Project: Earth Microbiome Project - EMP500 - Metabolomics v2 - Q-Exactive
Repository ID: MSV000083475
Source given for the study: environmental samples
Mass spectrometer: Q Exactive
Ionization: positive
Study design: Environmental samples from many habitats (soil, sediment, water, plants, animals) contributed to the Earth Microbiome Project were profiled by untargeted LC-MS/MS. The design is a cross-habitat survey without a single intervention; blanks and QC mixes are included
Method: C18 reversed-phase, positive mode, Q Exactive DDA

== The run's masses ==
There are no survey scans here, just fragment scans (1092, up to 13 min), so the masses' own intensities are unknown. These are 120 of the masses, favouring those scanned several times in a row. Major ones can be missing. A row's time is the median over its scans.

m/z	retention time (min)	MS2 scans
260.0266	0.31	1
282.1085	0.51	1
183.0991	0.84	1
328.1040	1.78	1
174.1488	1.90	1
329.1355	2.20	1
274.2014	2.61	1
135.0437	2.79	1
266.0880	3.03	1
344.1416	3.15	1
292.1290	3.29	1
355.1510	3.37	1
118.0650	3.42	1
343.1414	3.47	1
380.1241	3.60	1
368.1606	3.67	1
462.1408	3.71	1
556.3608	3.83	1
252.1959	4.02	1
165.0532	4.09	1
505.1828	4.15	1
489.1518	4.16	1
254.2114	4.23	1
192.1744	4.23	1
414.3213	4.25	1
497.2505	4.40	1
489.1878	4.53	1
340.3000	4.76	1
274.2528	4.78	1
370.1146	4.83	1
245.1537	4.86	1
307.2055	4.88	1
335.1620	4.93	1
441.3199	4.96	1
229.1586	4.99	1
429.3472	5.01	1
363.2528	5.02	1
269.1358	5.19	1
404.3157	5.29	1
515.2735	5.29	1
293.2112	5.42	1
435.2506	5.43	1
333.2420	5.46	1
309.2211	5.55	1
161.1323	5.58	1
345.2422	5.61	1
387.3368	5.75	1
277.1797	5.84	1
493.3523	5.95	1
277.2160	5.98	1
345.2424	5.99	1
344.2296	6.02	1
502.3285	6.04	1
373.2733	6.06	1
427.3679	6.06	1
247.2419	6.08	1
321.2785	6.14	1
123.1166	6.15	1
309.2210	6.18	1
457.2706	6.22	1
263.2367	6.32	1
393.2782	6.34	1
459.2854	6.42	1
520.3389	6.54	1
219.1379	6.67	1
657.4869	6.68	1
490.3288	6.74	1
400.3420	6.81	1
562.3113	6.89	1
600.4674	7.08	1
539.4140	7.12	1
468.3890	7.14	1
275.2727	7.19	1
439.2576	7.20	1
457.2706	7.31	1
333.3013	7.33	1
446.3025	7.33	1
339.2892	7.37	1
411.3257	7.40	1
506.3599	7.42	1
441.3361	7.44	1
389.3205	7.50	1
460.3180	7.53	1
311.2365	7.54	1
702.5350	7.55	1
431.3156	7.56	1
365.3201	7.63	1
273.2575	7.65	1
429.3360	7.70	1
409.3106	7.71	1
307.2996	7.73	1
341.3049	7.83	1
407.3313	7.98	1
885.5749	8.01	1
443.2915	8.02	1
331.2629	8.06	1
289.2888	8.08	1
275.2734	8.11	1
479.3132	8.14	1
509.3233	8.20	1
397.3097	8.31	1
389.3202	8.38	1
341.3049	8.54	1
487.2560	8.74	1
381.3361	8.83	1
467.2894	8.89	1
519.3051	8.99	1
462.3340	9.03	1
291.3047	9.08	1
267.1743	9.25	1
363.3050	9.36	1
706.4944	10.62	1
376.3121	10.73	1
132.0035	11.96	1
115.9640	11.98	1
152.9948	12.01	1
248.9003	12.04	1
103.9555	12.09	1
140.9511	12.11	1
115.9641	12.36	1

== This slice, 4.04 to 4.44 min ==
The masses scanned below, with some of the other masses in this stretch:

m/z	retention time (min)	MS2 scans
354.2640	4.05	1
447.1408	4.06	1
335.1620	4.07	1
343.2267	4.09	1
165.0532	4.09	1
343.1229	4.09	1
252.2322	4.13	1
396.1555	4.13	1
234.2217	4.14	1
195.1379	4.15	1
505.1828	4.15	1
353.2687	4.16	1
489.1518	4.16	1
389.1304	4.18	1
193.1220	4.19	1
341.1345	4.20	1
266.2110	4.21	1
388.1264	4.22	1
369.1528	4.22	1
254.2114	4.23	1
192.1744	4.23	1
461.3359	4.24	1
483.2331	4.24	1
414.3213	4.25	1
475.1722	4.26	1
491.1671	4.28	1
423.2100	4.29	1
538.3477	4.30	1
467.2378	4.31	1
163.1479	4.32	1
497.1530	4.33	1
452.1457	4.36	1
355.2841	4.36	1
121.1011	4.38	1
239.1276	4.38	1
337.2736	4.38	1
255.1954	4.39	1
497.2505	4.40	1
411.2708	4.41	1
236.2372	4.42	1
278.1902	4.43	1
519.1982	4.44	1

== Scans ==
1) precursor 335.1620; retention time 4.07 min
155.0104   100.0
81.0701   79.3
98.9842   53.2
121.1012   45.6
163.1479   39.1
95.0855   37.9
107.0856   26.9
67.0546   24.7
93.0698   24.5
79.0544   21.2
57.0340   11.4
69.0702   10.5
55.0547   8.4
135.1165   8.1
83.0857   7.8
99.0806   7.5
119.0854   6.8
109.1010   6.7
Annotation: Best ion formula, uncertain: C20H24NaO3+. Another ion of the same compound would help confirm this.
Peak formulas, by exact mass:
55.0547 C4H7+
57.0340 C3H5O+
67.0546 C5H7+
69.0702 C5H9+
79.0544 C6H7+
81.0701 C6H9+
83.0857 C6H11+
93.0698 C7H9+
95.0855 C7H11+
99.0806 C6H11O+
107.0856 C8H11+
109.1010 C8H13+
119.0854 C9H11+
135.1165 C10H15+
163.1479 C12H19+

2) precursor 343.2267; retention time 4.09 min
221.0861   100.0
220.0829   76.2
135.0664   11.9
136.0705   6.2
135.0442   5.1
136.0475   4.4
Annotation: Likely siloxane background ion.

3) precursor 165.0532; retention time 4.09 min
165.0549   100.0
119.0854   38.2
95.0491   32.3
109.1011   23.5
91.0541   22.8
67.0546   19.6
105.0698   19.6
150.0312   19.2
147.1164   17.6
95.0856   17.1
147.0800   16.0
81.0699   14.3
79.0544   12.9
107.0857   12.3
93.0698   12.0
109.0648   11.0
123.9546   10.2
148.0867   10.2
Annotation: Fragments with one fitting formula: 109.0648 C7H9O+, 105.0698 C8H9+, 95.0491 C6H7O+, 93.0698 C7H9+, 91.0541 C7H7+, 81.0699 C6H9+, 79.0544 C6H7+, 67.0546 C5H7+. Possible markers: 91.0541 (benzyl or tropylium). No formula scored well. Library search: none.

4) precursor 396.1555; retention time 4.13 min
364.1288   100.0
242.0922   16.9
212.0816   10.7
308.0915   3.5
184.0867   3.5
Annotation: Best ion formula, uncertain: C21H22N3O5+. Another ion of the same compound would help confirm this.
Peak formulas, by exact mass:
212.0816 C12H10N3O+
242.0922 C13H12N3O2+
364.1288 C20H18N3O4+

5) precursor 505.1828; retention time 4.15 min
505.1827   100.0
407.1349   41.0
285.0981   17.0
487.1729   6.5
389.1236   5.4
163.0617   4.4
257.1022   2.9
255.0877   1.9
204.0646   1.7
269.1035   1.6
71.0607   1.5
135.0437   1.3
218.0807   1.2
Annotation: Losses from the precursor: H2O to 487.1729. No formula scored well. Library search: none.

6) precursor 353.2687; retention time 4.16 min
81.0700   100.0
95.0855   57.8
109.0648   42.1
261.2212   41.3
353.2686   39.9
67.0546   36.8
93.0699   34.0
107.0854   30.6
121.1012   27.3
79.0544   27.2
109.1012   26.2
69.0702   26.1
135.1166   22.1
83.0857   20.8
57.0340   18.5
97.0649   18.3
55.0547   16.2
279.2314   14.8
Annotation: Tentatively the lipid MG 18:3 (C21H36O4, [M+H]+).
Peak formulas, by exact mass:
55.0547 C4H7+
57.0340 C3H5O+
67.0546 C5H7+
69.0702 C5H9+
79.0544 C6H7+
81.0700 C6H9+
83.0857 C6H11+
93.0699 C7H9+
95.0855 C7H11+
97.0649 C6H9O+
107.0854 C8H11+
109.0648 C7H9O+
109.1012 C8H13+
135.1166 C10H15+
261.2212 C18H29O+
279.2314 C18H31O2+
353.2686 precursor

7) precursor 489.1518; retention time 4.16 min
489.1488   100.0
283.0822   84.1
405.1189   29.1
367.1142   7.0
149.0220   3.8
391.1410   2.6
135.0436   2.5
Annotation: No formula scored well. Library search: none.

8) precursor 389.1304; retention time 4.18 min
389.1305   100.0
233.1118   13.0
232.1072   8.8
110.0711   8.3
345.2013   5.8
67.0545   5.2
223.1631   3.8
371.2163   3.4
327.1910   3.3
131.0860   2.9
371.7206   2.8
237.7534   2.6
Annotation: Fragments with one fitting formula: 110.0711 C5H8N3+, 67.0545 C5H7+. Possible markers: 110.0711 (histidine immonium). No formula scored well. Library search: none.

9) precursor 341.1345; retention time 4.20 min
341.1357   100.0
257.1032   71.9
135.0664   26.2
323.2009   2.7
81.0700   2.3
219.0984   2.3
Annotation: C16H17N6O3+; most likely C16H16N6O3 as [M+H]+. No structure assigned.
Peak formulas, by exact mass:
135.0664 C6H7N4+
257.1032 C13H13N4O2+
341.1357 precursor
Candidates for C16H16N6O3 [M+H]+, with the chance of each:
0.13 clathridimine, CN1C(=N)NC(=Nc2nc(Cc3ccc4c(c3)OCO4)cn2C)C1=O
0.05 Cc1noc(CNc2ncc(Cc3ccc4c(c3)OCO4)c(N)n2)n1 (in silico)
0.82 none of these

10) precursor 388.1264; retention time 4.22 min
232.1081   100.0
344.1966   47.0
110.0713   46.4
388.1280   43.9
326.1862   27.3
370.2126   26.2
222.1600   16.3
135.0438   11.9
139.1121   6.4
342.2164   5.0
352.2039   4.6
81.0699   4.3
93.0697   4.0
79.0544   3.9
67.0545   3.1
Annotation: Tentatively Leucettamine A, Cn1c(Cc2ccc3c(c2)OCO3)c(Cc2ccc3c(c2)OCO3)[nH]c1=N (C20H19N3O4, [M+Na]+). Likely class: Benzodioxoles. Another ion of the same compound would help confirm this.
Peak formulas, by exact mass:
81.0699 C6H9+
110.0713 C5H8N3+
135.0438 C8H7O2+
232.1081 C12H14N3O2+
388.1280 precursor

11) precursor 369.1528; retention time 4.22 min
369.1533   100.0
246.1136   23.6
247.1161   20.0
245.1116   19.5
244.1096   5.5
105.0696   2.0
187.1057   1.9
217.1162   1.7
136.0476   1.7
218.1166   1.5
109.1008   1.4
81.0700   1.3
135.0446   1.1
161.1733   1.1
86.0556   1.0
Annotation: Fragments with one fitting formula: 109.1008 C8H13+, 105.0696 C8H9+, 81.0700 C6H9+. No formula scored well. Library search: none.

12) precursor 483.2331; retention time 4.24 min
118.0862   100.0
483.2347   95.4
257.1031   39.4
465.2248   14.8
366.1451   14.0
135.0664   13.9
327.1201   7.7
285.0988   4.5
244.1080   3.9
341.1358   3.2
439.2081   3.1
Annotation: Fragments with one fitting formula: 135.0664 C6H7N4+, 118.0862 C5H12NO2+. No formula scored well. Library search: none.

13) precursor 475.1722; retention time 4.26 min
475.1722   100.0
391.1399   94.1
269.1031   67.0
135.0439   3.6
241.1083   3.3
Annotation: No formula scored well. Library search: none.

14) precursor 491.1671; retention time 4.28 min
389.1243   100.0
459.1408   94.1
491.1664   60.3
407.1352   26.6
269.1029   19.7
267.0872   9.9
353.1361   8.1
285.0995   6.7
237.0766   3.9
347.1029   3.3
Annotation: Losses from the precursor: CH4O to 459.1408. No formula scored well. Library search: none.

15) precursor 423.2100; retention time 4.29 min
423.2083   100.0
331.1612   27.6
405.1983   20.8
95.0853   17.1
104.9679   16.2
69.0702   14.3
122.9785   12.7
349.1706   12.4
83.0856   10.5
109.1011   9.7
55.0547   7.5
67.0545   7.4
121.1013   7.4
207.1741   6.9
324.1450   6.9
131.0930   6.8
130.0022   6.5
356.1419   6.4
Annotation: Losses from the precursor: H2O to 405.1983. Fragments with one fitting formula: 109.1011 C8H13+, 95.0853 C7H11+, 83.0856 C6H11+, 69.0702 C5H9+, 67.0545 C5H7+. No formula scored well. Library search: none.

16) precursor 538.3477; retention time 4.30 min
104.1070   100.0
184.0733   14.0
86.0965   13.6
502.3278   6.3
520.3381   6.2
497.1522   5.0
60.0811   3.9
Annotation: Probably LPC 18:1;O, C26H52NO8P, as [M+H]+.
Peak formulas, by exact mass:
86.0965 C5H12N+
104.1070 C5H14NO+
184.0733 C5H15NO4P+
502.3278 C26H49NO6P+
520.3381 C26H51NO7P+

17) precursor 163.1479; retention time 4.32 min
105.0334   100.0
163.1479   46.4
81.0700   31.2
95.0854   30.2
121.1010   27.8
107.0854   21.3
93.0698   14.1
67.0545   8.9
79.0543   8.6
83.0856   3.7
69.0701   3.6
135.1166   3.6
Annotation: Ion formula C12H19+; adduct and structure open.
Peak formulas, by exact mass:
67.0545 C5H7+
79.0543 C6H7+
81.0700 C6H9+
93.0698 C7H9+
95.0854 C7H11+
107.0854 C8H11+
163.1479 precursor

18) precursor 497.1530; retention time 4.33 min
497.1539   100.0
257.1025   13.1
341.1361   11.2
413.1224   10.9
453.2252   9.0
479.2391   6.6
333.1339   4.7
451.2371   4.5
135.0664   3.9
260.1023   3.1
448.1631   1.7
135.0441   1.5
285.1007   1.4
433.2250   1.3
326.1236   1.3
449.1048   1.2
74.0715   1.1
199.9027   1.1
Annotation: Fragments with one fitting formula: 135.0664 C6H7N4+, 74.0715 C2H8N3+. No formula scored well. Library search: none.

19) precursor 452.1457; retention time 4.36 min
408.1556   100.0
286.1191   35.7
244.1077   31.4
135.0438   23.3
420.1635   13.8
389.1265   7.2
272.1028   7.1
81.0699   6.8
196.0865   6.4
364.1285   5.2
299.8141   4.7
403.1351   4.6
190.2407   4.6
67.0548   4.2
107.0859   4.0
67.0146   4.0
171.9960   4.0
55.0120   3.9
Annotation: Losses from the precursor: CO2 to 408.1556. Fragments with one fitting formula: 81.0699 C6H9+. Tentative formulas, best first: C18H27N3NaO7S+, score 0.10. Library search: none.

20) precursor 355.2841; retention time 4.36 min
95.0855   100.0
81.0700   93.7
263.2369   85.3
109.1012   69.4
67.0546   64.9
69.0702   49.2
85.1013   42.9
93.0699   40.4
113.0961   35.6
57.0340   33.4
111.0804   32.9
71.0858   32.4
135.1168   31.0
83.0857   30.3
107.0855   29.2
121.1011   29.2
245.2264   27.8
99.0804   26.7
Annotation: C21H39O4+; most likely C21H38O4 as [M+H]+. No structure assigned.
Peak formulas, by exact mass:
57.0340 C3H5O+
67.0546 C5H7+
69.0702 C5H9+
71.0858 C5H11+
81.0700 C6H9+
83.0857 C6H11+
85.1013 C6H13+
93.0699 C7H9+
95.0855 C7H11+
99.0804 C6H11O+
107.0855 C8H11+
109.1012 C8H13+
111.0804 C7H11O+
113.0961 C7H13O+
135.1168 C10H15+
245.2264 C18H29+
263.2369 C18H31O+

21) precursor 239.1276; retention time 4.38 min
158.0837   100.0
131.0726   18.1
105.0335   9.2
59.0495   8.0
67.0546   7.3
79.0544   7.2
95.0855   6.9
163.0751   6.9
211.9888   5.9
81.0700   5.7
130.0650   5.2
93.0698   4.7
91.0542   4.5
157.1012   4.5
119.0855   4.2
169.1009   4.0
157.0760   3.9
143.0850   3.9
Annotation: Ion formula C13H19O4+; adduct and structure open. A better scan would help confirm this. Much of the strong signal is not assigned to this ion.

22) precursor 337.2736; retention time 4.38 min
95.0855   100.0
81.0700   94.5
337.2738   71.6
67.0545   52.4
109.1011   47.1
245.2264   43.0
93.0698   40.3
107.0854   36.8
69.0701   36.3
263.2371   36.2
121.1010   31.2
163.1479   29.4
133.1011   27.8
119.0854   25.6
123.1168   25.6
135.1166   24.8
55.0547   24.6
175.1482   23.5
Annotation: Elutes with scan 20, and together they fit one molecule, C21H38O4, as [M+H]+ there and [M+H-H2O]+ here. Tentatively the lipid MG 18:2 (C21H38O4, [M+H-H2O]+).
Peak formulas, by exact mass:
55.0547 C4H7+
67.0545 C5H7+
69.0701 C5H9+
81.0700 C6H9+
93.0698 C7H9+
95.0855 C7H11+
107.0854 C8H11+
109.1011 C8H13+
119.0854 C9H11+
123.1168 C9H15+
133.1011 C10H13+
135.1166 C10H15+
163.1479 C12H19+
175.1482 C13H19+
245.2264 C18H29+
263.2371 C18H31O+
337.2738 precursor

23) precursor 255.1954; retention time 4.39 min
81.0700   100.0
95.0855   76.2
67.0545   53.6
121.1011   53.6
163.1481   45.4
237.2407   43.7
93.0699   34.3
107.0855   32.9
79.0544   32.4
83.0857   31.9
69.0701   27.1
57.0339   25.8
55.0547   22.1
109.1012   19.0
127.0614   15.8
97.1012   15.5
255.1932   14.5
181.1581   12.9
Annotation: Tentatively 14-methoxy-14-oxotetradecanoic acid, COC(=O)CCCCCCCCCCCCC(=O)O or a related isomer (C15H28O4, [M+H-H2O]+).
Peak formulas, by exact mass:
55.0547 C4H7+
57.0339 C3H5O+
67.0545 C5H7+
69.0701 C5H9+
79.0544 C6H7+
81.0700 C6H9+
83.0857 C6H11+
93.0699 C7H9+
95.0855 C7H11+
97.1012 C7H13+
107.0855 C8H11+
109.1012 C8H13+
163.1481 C12H19+
181.1581 C12H21O+
255.1932 precursor
Candidates for C15H28O4 [M+H-H2O]+, with the chance of each:
0.19 14-methoxy-14-oxotetradecanoic acid, COC(=O)CCCCCCCCCCCCC(=O)O
0.81 none of these

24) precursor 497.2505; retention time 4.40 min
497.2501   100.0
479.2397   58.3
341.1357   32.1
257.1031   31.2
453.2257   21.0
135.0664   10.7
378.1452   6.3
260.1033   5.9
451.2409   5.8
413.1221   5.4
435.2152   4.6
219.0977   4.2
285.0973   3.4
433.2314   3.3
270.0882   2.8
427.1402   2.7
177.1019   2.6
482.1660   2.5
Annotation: Losses from the precursor: H2O to 479.2397. Fragments with one fitting formula: 135.0664 C6H7N4+. Tentative formulas, best first: C25H33N6O5+, score 0.44. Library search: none.

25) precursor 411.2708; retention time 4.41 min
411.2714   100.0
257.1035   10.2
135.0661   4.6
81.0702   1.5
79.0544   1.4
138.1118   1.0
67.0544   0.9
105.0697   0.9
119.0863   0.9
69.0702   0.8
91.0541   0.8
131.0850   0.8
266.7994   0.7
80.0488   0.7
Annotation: Fragments with one fitting formula: 135.0661 C6H7N4+, 131.0850 C10H11+, 105.0697 C8H9+, 91.0541 C7H7+, 81.0702 C6H9+, 79.0544 C6H7+, 69.0702 C5H9+, 67.0544 C5H7+. No formula scored well. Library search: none.

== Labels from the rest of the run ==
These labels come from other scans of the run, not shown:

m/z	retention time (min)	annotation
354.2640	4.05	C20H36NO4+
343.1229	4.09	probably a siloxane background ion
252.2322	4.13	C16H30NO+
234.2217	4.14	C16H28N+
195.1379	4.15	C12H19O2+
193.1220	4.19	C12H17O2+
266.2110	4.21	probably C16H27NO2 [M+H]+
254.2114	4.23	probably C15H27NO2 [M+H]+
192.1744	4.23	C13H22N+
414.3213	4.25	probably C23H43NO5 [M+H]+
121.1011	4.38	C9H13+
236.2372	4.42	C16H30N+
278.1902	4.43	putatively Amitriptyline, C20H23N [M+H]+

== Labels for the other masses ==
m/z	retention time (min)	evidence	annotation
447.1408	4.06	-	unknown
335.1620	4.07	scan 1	tentatively C20H24NaO3+
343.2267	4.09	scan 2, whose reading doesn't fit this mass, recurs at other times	unknown (perhaps background, or a peak's tail)
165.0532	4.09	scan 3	unknown
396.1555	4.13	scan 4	tentatively C21H22N3O5+
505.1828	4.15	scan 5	unknown
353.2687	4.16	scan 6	tentatively MG 18:3, C21H36O4 [M+H]+
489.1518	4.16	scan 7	unknown
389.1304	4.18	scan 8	unknown
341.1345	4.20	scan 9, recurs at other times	probably C16H16N6O3 [M+H]+ (perhaps background, or a peak's tail)
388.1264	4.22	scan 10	tentatively Leucettamine A, C20H19N3O4 [M+Na]+
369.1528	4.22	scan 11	unknown
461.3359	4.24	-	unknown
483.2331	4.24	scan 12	unknown
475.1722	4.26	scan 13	unknown
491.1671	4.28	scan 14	unknown
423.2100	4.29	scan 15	unknown
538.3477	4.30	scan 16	likely LPC 18:1;O, C26H52NO8P [M+H]+
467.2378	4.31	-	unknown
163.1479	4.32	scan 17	C12H19+
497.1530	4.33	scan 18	unknown
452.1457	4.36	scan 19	unknown
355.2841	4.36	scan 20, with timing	probably [M+H]+ of the molecule that gives 337.2736 (tentatively MG 18:2)
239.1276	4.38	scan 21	probably C13H19O4+ (the spectrum may be mixed)
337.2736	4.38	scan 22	tentatively MG 18:2, C21H38O4 [M+H-H2O]+
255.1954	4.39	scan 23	tentatively 14-methoxy-14-oxotetradecanoic acid or an isomer, C15H28O4 [M+H-H2O]+
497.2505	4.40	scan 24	unknown
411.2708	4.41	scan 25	unknown
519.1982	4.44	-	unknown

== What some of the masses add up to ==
- At 4.38 min, 2 masses probably come from one molecule, tentatively MG 18:2 (C21H38O4): 337.2736 [M+H-H2O]+ and 355.2841 [M+H]+.